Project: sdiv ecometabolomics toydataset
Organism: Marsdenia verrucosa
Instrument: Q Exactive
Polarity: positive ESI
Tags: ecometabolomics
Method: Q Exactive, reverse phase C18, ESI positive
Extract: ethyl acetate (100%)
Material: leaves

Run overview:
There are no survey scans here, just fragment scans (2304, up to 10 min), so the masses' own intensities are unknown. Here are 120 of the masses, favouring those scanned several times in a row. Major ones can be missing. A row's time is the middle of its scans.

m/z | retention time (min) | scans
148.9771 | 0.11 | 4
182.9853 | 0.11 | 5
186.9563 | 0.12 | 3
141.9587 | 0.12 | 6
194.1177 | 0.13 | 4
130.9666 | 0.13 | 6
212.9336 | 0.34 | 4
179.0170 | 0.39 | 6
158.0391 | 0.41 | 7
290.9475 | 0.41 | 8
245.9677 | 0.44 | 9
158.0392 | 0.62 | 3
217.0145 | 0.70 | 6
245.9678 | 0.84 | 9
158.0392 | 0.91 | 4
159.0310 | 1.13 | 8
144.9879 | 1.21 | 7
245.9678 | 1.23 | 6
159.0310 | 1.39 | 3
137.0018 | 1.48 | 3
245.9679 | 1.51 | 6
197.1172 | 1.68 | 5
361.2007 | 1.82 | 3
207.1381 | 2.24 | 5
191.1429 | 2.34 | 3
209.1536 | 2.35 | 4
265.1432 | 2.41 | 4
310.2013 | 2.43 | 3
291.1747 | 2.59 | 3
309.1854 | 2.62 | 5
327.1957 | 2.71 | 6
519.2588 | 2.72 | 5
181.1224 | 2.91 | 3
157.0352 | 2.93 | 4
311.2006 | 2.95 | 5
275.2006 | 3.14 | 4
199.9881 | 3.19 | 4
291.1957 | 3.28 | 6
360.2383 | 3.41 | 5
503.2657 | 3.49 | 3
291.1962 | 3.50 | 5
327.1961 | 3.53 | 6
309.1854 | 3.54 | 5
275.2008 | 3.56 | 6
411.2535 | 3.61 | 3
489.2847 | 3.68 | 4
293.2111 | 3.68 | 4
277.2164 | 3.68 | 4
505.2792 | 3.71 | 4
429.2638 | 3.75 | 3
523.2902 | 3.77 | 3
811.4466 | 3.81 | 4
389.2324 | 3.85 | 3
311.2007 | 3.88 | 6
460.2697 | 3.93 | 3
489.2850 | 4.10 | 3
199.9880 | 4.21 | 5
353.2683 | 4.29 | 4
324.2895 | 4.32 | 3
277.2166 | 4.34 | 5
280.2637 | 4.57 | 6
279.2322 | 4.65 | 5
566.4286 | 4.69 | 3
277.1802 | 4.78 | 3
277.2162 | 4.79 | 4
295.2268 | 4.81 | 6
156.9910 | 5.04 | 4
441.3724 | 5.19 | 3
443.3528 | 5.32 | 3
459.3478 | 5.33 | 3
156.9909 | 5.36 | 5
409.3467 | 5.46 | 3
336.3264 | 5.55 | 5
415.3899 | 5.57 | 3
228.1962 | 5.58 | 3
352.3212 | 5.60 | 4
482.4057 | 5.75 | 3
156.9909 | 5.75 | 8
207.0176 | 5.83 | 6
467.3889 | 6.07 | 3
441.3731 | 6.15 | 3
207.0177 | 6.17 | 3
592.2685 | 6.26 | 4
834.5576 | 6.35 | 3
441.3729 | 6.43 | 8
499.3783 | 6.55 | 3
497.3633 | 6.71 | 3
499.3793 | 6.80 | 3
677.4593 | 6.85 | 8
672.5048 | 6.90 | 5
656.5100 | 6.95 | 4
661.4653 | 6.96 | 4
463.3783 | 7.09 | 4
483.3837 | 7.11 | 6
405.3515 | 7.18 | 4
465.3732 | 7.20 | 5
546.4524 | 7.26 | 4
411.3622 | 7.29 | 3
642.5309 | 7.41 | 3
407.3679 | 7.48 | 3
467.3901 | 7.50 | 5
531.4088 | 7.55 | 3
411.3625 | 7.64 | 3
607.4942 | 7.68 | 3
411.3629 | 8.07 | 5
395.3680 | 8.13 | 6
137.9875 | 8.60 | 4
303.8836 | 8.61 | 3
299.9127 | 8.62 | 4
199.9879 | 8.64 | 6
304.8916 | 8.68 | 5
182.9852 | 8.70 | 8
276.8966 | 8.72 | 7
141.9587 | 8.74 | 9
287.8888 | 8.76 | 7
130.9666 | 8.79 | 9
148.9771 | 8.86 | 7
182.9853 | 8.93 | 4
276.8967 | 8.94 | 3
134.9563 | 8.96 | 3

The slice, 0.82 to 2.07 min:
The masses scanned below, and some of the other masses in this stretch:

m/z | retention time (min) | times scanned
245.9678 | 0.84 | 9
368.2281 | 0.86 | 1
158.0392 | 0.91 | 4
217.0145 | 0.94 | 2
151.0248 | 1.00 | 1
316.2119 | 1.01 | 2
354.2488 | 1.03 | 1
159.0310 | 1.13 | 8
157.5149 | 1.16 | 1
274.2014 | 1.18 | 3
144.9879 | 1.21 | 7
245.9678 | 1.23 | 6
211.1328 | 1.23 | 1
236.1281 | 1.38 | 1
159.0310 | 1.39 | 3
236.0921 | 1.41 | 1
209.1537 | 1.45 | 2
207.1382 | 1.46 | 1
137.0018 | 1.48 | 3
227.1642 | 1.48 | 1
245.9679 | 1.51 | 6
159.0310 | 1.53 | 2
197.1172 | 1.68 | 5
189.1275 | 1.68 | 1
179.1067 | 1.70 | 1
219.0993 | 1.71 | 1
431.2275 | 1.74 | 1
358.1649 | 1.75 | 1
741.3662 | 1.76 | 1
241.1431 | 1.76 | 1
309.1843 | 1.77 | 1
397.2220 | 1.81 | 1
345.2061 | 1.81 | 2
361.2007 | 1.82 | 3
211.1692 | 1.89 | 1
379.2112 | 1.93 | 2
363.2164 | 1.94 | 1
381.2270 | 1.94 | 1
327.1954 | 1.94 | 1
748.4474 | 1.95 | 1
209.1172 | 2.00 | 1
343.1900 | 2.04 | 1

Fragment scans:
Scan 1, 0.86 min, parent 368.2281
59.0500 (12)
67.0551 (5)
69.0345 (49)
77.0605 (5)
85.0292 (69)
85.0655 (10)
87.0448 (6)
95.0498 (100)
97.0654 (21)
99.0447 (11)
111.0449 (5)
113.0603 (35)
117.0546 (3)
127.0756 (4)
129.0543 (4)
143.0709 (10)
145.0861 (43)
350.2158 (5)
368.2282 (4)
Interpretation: Ion formula probably C16H34NO8+. (p = 0.79).
Annotated peaks:
59.0500 = C3H7O+
67.0551 = C5H7+
69.0345 = C4H5O+
77.0605 = C3H9O2+
85.0292 = C4H5O2+
85.0655 = C5H9O+
87.0448 = C4H7O2+
95.0498 = C6H7O+
97.0654 = C6H9O+
99.0447 = C5H7O2+
111.0449 = C6H7O2+
113.0603 = C6H9O2+
143.0709 = C7H11O3+
145.0861 = C7H13O3+
368.2282 = precursor

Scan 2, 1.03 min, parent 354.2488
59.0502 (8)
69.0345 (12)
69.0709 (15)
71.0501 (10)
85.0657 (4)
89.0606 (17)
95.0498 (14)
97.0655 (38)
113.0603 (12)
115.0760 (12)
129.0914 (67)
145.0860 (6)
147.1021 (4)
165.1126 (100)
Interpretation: Ion formula probably C16H36NO7+. (p = 0.75).
Annotated peaks:
59.0502 = C3H7O+
69.0345 = C4H5O+
69.0709 = C5H9+
71.0501 = C4H7O+
89.0606 = C4H9O2+
95.0498 = C6H7O+
97.0655 = C6H9O+
113.0603 = C6H9O2+
115.0760 = C6H11O2+
129.0914 = C7H13O2+
145.0860 = C7H13O3+
147.1021 = C7H15O3+
165.1126 = C7H17O4+

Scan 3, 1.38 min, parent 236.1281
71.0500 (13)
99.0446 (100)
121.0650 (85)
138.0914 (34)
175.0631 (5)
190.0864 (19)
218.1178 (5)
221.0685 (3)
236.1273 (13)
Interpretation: [M+H]+ of C13H17NO3, probably N-[2-(4-hydroxyphenyl)ethyl]-4-oxopentanamide, CC(=O)CCC(=O)NCCc1ccc(O)cc1. (p = 0.79). Class: Phenols.
Annotated peaks:
71.0500 = C4H7O+ (*CCC(C)=O)
99.0446 = C5H7O2+ (*C(=O)CCC(C)=O)
121.0650 = C8H9O+ (*CCc1ccc(O)cc1)
138.0914 = C8H12NO+ (*NCCc1ccc(O)cc1)
190.0864 = C11H12NO2+
218.1178 = C13H16NO2+
236.1273 = precursor
Chance of each structure for C13H17NO3 [M+H]+:
79% N-[2-(4-hydroxyphenyl)ethyl]-4-oxopentanamide, CC(=O)CCC(=O)NCCc1ccc(O)cc1
21% something else

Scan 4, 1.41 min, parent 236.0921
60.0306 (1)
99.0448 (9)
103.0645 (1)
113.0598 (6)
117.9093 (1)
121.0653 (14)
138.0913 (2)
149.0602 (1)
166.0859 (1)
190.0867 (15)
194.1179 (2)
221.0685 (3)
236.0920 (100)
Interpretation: Ion formula C12H14NO4+; adduct and structure open. (p = 0.98).
Annotated peaks:
99.0448 = C5H7O2+
113.0598 = C6H9O2+
121.0653 = C8H9O+
138.0913 = C8H12NO+
149.0602 = C9H9O2+
166.0859 = C9H12NO2+
190.0867 = C11H12NO2+
221.0685 = C11H11NO4+•
236.0920 = precursor

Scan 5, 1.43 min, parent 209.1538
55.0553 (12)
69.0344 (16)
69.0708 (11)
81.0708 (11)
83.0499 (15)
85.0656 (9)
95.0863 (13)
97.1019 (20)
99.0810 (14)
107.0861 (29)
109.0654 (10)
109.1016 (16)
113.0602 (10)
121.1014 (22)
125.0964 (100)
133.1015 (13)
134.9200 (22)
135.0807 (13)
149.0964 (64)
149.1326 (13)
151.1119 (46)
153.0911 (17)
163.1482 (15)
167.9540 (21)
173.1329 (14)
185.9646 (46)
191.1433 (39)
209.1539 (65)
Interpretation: Ion formula C13H21O2+; adduct and structure open. (p = 1.00).
Annotated peaks:
55.0553 = C4H7+
69.0344 = C4H5O+
69.0708 = C5H9+
81.0708 = C6H9+
83.0499 = C5H7O+
85.0656 = C5H9O+
95.0863 = C7H11+
97.1019 = C7H13+
99.0810 = C6H11O+
107.0861 = C8H11+
109.0654 = C7H9O+
109.1016 = C8H13+
113.0602 = C6H9O2+
125.0964 = C8H13O+
135.0807 = C9H11O+
149.0964 = C10H13O+
149.1326 = C11H17+
151.1119 = C10H15O+
153.0911 = C9H13O2+
163.1482 = C12H19+
173.1329 = C13H17+
191.1433 = C13H19O+
209.1539 = precursor

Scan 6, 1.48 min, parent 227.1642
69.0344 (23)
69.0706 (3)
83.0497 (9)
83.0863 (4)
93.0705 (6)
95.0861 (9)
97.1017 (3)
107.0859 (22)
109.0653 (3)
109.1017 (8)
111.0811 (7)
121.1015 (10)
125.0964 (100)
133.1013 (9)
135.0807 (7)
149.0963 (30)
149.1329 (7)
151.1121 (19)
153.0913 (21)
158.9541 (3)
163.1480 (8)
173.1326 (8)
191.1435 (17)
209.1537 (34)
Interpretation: C13H23O3+; most likely C13H22O3 as [M+H]+. No structure assigned. (p = 0.98).
Annotated peaks:
69.0344 = C4H5O+
83.0497 = C5H7O+
93.0705 = C7H9+
95.0861 = C7H11+
107.0859 = C8H11+
109.1017 = C8H13+
111.0811 = C7H11O+
125.0964 = C8H13O+
149.0963 = C10H13O+
149.1329 = C11H17+
151.1121 = C10H15O+
153.0913 = C9H13O2+
163.1480 = C12H19+
173.1326 = C13H17+
191.1435 = C13H19O+
209.1537 = C13H21O2+

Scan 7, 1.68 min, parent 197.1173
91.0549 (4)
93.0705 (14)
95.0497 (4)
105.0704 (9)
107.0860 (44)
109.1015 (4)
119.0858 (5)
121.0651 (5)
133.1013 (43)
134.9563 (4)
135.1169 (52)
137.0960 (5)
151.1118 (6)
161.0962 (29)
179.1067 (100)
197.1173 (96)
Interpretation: C11H16O3, seen as [M+H]+. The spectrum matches Loliolide, CC1(C)CC(O)CC2(C)OC(=O)C=C12 (MSI level 2). Class: Benzofurans.
Annotated peaks:
91.0549 = C7H7+
93.0705 = C7H9+
95.0497 = C6H7O+
105.0704 = C8H9+
107.0860 = C8H11+
109.1015 = C8H13+
119.0858 = C9H11+
121.0651 = C8H9O+
135.1169 = C10H15+
137.0960 = C9H13O+
151.1118 = C10H15O+
161.0962 = C11H13O+
179.1067 = C11H15O2+
197.1173 = precursor

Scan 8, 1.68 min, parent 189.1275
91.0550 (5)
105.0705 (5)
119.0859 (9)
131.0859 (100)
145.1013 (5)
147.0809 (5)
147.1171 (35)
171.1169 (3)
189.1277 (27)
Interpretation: Ion formula C13H17O+; adduct and structure open. (p = 1.00).
Annotated peaks:
91.0550 = C7H7+
105.0705 = C8H9+
119.0859 = C9H11+
131.0859 = C10H11+
145.1013 = C11H13+
147.0809 = C10H11O+
147.1171 = C11H15+
189.1277 = precursor

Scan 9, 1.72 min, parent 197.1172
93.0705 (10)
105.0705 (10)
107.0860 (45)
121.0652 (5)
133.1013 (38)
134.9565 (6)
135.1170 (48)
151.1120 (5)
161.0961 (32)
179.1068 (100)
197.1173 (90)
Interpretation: Putatively Loliolide (C11H16O3, [M+H]+): CC1(C)CC(O)CC2(C)OC(=O)C=C12. Belongs to Organoheterocyclic compounds > Benzofurans.
Annotated peaks:
93.0705 = C7H9+
105.0705 = C8H9+
107.0860 = C8H11+
121.0652 = C8H9O+
135.1170 = C10H15+
151.1120 = C10H15O+
161.0961 = C11H13O+
179.1068 = C11H15O2+
197.1173 = precursor

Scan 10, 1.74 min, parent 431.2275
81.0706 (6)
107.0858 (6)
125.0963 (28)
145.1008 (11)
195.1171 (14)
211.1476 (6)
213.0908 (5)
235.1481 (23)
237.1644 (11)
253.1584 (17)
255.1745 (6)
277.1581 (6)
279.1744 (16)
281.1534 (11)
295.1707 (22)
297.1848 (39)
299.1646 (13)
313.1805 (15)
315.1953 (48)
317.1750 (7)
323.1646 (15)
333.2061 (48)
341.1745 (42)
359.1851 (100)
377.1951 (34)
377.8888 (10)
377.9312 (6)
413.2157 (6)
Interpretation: Ion formula probably C21H35O9+. (p = 0.79).
Annotated peaks:
81.0706 = C6H9+
107.0858 = C8H11+
125.0963 = C8H13O+
145.1008 = C11H13+
195.1171 = C15H15+
235.1481 = C18H19+
237.1644 = C18H21+
253.1584 = C18H21O+
255.1745 = C18H23O+
279.1744 = C20H23O+
281.1534 = C19H21O2+
295.1707 = C20H23O2+
297.1848 = C20H25O2+
299.1646 = C19H23O3+
313.1805 = C20H25O3+
315.1953 = C20H27O3+
317.1750 = C19H25O4+
333.2061 = C20H29O4+
341.1745 = C21H25O4+
359.1851 = C21H27O5+

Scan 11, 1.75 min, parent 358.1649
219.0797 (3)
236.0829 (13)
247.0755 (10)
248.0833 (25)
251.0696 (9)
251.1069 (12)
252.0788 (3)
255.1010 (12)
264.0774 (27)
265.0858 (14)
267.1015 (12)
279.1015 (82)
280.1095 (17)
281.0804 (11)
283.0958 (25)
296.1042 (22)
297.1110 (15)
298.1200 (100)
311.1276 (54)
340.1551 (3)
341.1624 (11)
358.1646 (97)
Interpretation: Ion formula C20H24NO5+; adduct and structure open. (p = 1.00). Class: Aporphines.
Annotated peaks:
236.0829 = C16H12O2+•
247.0755 = C17H11O2+
248.0833 = C17H12O2+•
251.1069 = C17H15O2+
265.0858 = C17H13O3+
267.1015 = C17H15O3+
279.1015 = C18H15O3+
280.1095 = C18H16O3+•
296.1042 = C18H16O4+•
298.1200 = C18H18O4+•
311.1276 = C19H19O4+
341.1624 = C20H23NO4+•
358.1646 = precursor

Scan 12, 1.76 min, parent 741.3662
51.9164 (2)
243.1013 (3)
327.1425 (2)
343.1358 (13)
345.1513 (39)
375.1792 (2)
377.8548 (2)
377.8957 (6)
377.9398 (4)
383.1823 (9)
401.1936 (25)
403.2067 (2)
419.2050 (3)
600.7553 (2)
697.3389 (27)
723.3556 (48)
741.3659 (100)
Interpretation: Tentative formulas, best first: C32H57N2O17+ 0.56. If right, neutral C32H56N2O17, [M+H]+. Under C32H57N2O17+: assigned ions: 723.3556 C32H55N2O16+, 697.3389 C30H53N2O16+, 419.2050 C18H31N2O9+, 403.2067 C30H27O+, 401.1936 C18H29N2O8+, 375.1792 C16H27N2O8+, 343.1358 C11H23N2O10+, 327.1425 C11H23N2O9+, 243.1013 C15H15O3+. Losses from the precursor: H2O to 723.3556.

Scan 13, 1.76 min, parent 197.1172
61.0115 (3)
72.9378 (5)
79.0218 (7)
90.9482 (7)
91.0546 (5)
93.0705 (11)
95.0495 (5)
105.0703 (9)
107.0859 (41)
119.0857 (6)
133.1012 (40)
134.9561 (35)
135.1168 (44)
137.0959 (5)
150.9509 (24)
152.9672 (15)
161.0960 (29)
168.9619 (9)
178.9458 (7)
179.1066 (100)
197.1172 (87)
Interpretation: C11H16O3, [M+H]+: Loliolide or an isomer (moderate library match). CC1(C)CC(O)CC2(C)OC(=O)C=C12.
Annotated peaks:
91.0546 = C7H7+
93.0705 = C7H9+
95.0495 = C6H7O+
105.0703 = C8H9+
107.0859 = C8H11+
119.0857 = C9H11+
135.1168 = C10H15+
137.0959 = C9H13O+
161.0960 = C11H13O+
179.1066 = C11H15O2+
197.1172 = precursor

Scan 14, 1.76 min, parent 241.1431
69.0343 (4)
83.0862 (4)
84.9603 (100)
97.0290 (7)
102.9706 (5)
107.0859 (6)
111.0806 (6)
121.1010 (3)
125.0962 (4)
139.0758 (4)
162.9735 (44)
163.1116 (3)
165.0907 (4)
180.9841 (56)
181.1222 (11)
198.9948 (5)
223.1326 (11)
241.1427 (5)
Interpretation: Losses from the precursor: H2O to 223.1326, C2H4O2 to 181.1222. Low-mass fragments fit 107.0859 C8H11+, 97.0290 C5H5O2+.

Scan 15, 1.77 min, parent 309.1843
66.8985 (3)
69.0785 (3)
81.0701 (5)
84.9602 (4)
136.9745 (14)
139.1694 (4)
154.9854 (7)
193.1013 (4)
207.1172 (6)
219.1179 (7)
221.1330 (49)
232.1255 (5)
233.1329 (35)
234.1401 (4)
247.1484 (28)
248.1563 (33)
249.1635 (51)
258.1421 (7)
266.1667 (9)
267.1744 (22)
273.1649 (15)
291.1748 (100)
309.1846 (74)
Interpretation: Ion formula C21H25O2+; adduct and structure open. (p = 1.00).
Annotated peaks:
81.0701 = C6H9+
193.1013 = C15H13+
207.1172 = C16H15+
219.1179 = C17H15+
221.1330 = C17H17+
233.1329 = C18H17+
247.1484 = C19H19+
248.1563 = C19H20+•
249.1635 = C19H21+
267.1744 = C19H23O+
273.1649 = C21H21+
291.1748 = C21H23O+
309.1846 = precursor

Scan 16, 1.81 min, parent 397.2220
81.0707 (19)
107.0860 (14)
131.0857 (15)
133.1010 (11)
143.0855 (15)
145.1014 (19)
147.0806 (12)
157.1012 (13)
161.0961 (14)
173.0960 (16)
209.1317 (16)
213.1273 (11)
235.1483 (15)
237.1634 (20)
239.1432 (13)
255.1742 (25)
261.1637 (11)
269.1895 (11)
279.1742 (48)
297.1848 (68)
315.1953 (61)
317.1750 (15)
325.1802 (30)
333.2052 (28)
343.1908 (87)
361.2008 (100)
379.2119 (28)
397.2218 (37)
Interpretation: C21H33O7+; most likely C21H32O7 as [M+H]+. No structure assigned. (p = 0.92). Class: Steroids and steroid derivatives.
Annotated peaks:
81.0707 = C6H9+
107.0860 = C8H11+
131.0857 = C10H11+
143.0855 = C11H11+
145.1014 = C11H13+
147.0806 = C10H11O+
157.1012 = C12H13+
161.0961 = C11H13O+
173.0960 = C12H13O+
213.1273 = C15H17O+
235.1483 = C18H19+
255.1742 = C18H23O+
261.1637 = C20H21+
279.1742 = C20H23O+
297.1848 = C20H25O2+
315.1953 = C20H27O3+
317.1750 = C19H25O4+
325.1802 = C21H25O3+
343.1908 = C21H27O4+
361.2008 = C21H29O5+
379.2119 = C21H31O6+
397.2218 = precursor

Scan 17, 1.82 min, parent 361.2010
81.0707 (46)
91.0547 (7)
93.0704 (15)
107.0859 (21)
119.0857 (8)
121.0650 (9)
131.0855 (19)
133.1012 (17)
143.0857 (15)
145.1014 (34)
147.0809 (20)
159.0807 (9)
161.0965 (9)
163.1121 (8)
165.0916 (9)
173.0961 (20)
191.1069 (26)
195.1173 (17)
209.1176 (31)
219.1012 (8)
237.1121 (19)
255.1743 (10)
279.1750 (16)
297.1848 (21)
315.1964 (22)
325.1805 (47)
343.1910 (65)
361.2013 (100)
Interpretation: Elutes with scan 16, and the two masses fit one molecule, C21H32O7, as [M+H]+ there and [M+H-2H2O]+ here. The ion is then C21H29O5+.
Annotated peaks:
81.0707 = C6H9+
91.0547 = C7H7+
93.0704 = C7H9+
107.0859 = C8H11+
119.0857 = C9H11+
121.0650 = C8H9O+
131.0855 = C10H11+
143.0857 = C11H11+
145.1014 = C11H13+
147.0809 = C10H11O+
159.0807 = C11H11O+
161.0965 = C11H13O+
163.1121 = C11H15O+
165.0916 = C10H13O2+
173.0961 = C12H13O+
191.1069 = C12H15O2+
195.1173 = C15H15+
209.1176 = C12H17O3+
237.1121 = C13H17O4+
255.1743 = C18H23O+
279.1750 = C20H23O+
297.1848 = C20H25O2+
315.1964 = C20H27O3+
325.1805 = C21H25O3+
343.1910 = C21H27O4+
361.2013 = precursor

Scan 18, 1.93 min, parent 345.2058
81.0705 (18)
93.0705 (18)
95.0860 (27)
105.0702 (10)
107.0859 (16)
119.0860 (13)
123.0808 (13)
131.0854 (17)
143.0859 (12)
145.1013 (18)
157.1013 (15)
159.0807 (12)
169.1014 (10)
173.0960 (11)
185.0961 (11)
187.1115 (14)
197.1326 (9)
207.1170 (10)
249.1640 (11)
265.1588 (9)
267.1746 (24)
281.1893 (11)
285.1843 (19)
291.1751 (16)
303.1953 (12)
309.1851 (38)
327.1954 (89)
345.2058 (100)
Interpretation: Ion formula C21H29O4+; adduct and structure open. (p = 0.99).
Annotated peaks:
81.0705 = C6H9+
93.0705 = C7H9+
95.0860 = C7H11+
105.0702 = C8H9+
107.0859 = C8H11+
119.0860 = C9H11+
123.0808 = C8H11O+
131.0854 = C10H11+
143.0859 = C11H11+
145.1013 = C11H13+
157.1013 = C12H13+
159.0807 = C11H11O+
169.1014 = C13H13+
173.0960 = C12H13O+
185.0961 = C13H13O+
187.1115 = C13H15O+
197.1326 = C15H17+
249.1640 = C19H21+
265.1588 = C19H21O+
267.1746 = C19H23O+
291.1751 = C21H23O+
303.1953 = C19H27O3+
309.1851 = C21H25O2+
327.1954 = C21H27O3+
345.2058 = precursor

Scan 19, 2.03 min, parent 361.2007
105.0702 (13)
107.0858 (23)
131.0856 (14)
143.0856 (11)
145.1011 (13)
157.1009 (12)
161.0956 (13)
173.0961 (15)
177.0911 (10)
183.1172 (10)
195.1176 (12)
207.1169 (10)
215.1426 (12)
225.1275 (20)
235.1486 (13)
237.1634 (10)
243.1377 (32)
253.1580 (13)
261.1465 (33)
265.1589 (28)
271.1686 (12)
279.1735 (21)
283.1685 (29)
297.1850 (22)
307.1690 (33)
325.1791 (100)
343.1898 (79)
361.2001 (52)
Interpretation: This mass peaks at the same time as that of scan 16, and together they fit one molecule, C21H32O7, as [M+H]+ there and [M+H-2H2O]+ here. The ion is then C21H29O5+.

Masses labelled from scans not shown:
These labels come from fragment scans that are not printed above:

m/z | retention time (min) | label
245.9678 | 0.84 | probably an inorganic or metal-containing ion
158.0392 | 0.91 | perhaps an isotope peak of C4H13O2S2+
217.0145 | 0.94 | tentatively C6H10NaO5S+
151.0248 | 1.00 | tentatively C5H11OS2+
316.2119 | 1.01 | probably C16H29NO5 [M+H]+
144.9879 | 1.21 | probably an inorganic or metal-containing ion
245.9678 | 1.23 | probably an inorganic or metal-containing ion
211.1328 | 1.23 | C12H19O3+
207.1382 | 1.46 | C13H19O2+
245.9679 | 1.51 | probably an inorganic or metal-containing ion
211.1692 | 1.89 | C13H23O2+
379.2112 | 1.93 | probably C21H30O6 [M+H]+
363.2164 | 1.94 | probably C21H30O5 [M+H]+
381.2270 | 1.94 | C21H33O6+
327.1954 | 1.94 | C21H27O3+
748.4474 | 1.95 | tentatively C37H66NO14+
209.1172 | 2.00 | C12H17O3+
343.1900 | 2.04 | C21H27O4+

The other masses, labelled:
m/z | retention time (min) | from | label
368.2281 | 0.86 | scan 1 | tentatively C16H34NO8+
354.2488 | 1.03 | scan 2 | tentatively C16H36NO7+
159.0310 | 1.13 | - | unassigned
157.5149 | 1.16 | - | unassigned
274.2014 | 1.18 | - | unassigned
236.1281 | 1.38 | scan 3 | likely N-[2-(4-hydroxyphenyl)ethyl]-4-oxopentanamide, C13H17NO3 [M+H]+
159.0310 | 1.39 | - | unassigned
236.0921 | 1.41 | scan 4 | C12H14NO4+
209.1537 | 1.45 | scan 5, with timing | probably [M+H-H2O]+ of the molecule that gives 227.1642 (C13H22O3)
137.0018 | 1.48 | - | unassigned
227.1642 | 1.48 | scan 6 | probably C13H22O3 [M+H]+
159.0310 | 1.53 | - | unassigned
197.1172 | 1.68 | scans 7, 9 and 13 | putatively Loliolide, C11H16O3 [M+H]+
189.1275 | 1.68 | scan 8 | C13H17O+
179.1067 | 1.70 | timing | probably [M+H-H2O]+ of the molecule that gives 197.1172 (putatively Loliolide)
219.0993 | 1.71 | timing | probably [M+Na]+ of the molecule that gives 197.1172 (putatively Loliolide)
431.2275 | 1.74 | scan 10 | tentatively C21H35O9+
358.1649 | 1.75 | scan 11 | C20H24NO5+
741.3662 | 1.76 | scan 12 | unassigned
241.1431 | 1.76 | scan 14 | unassigned
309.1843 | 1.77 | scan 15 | C21H25O2+
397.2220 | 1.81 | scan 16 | probably C21H32O7 [M+H]+
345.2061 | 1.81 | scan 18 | C21H29O4+
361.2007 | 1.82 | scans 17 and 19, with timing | probably [M+H-2H2O]+ of the molecule that gives 397.2220 (C21H32O7)

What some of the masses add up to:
- At 1.48 min, 2 masses probably come from one molecule, C13H22O3: 227.1642 [M+H]+ and 209.1537 [M+H-H2O]+.
- At 1.68 min, 3 masses probably come from one molecule, putatively Loliolide (C11H16O3): 197.1172 [M+H]+, 219.0993 [M+Na]+ and 179.1067 [M+H-H2O]+.
- At 1.81 min, 2 masses probably come from one molecule, C21H32O7: 397.2220 [M+H]+ and 361.2007 [M+H-2H2O]+.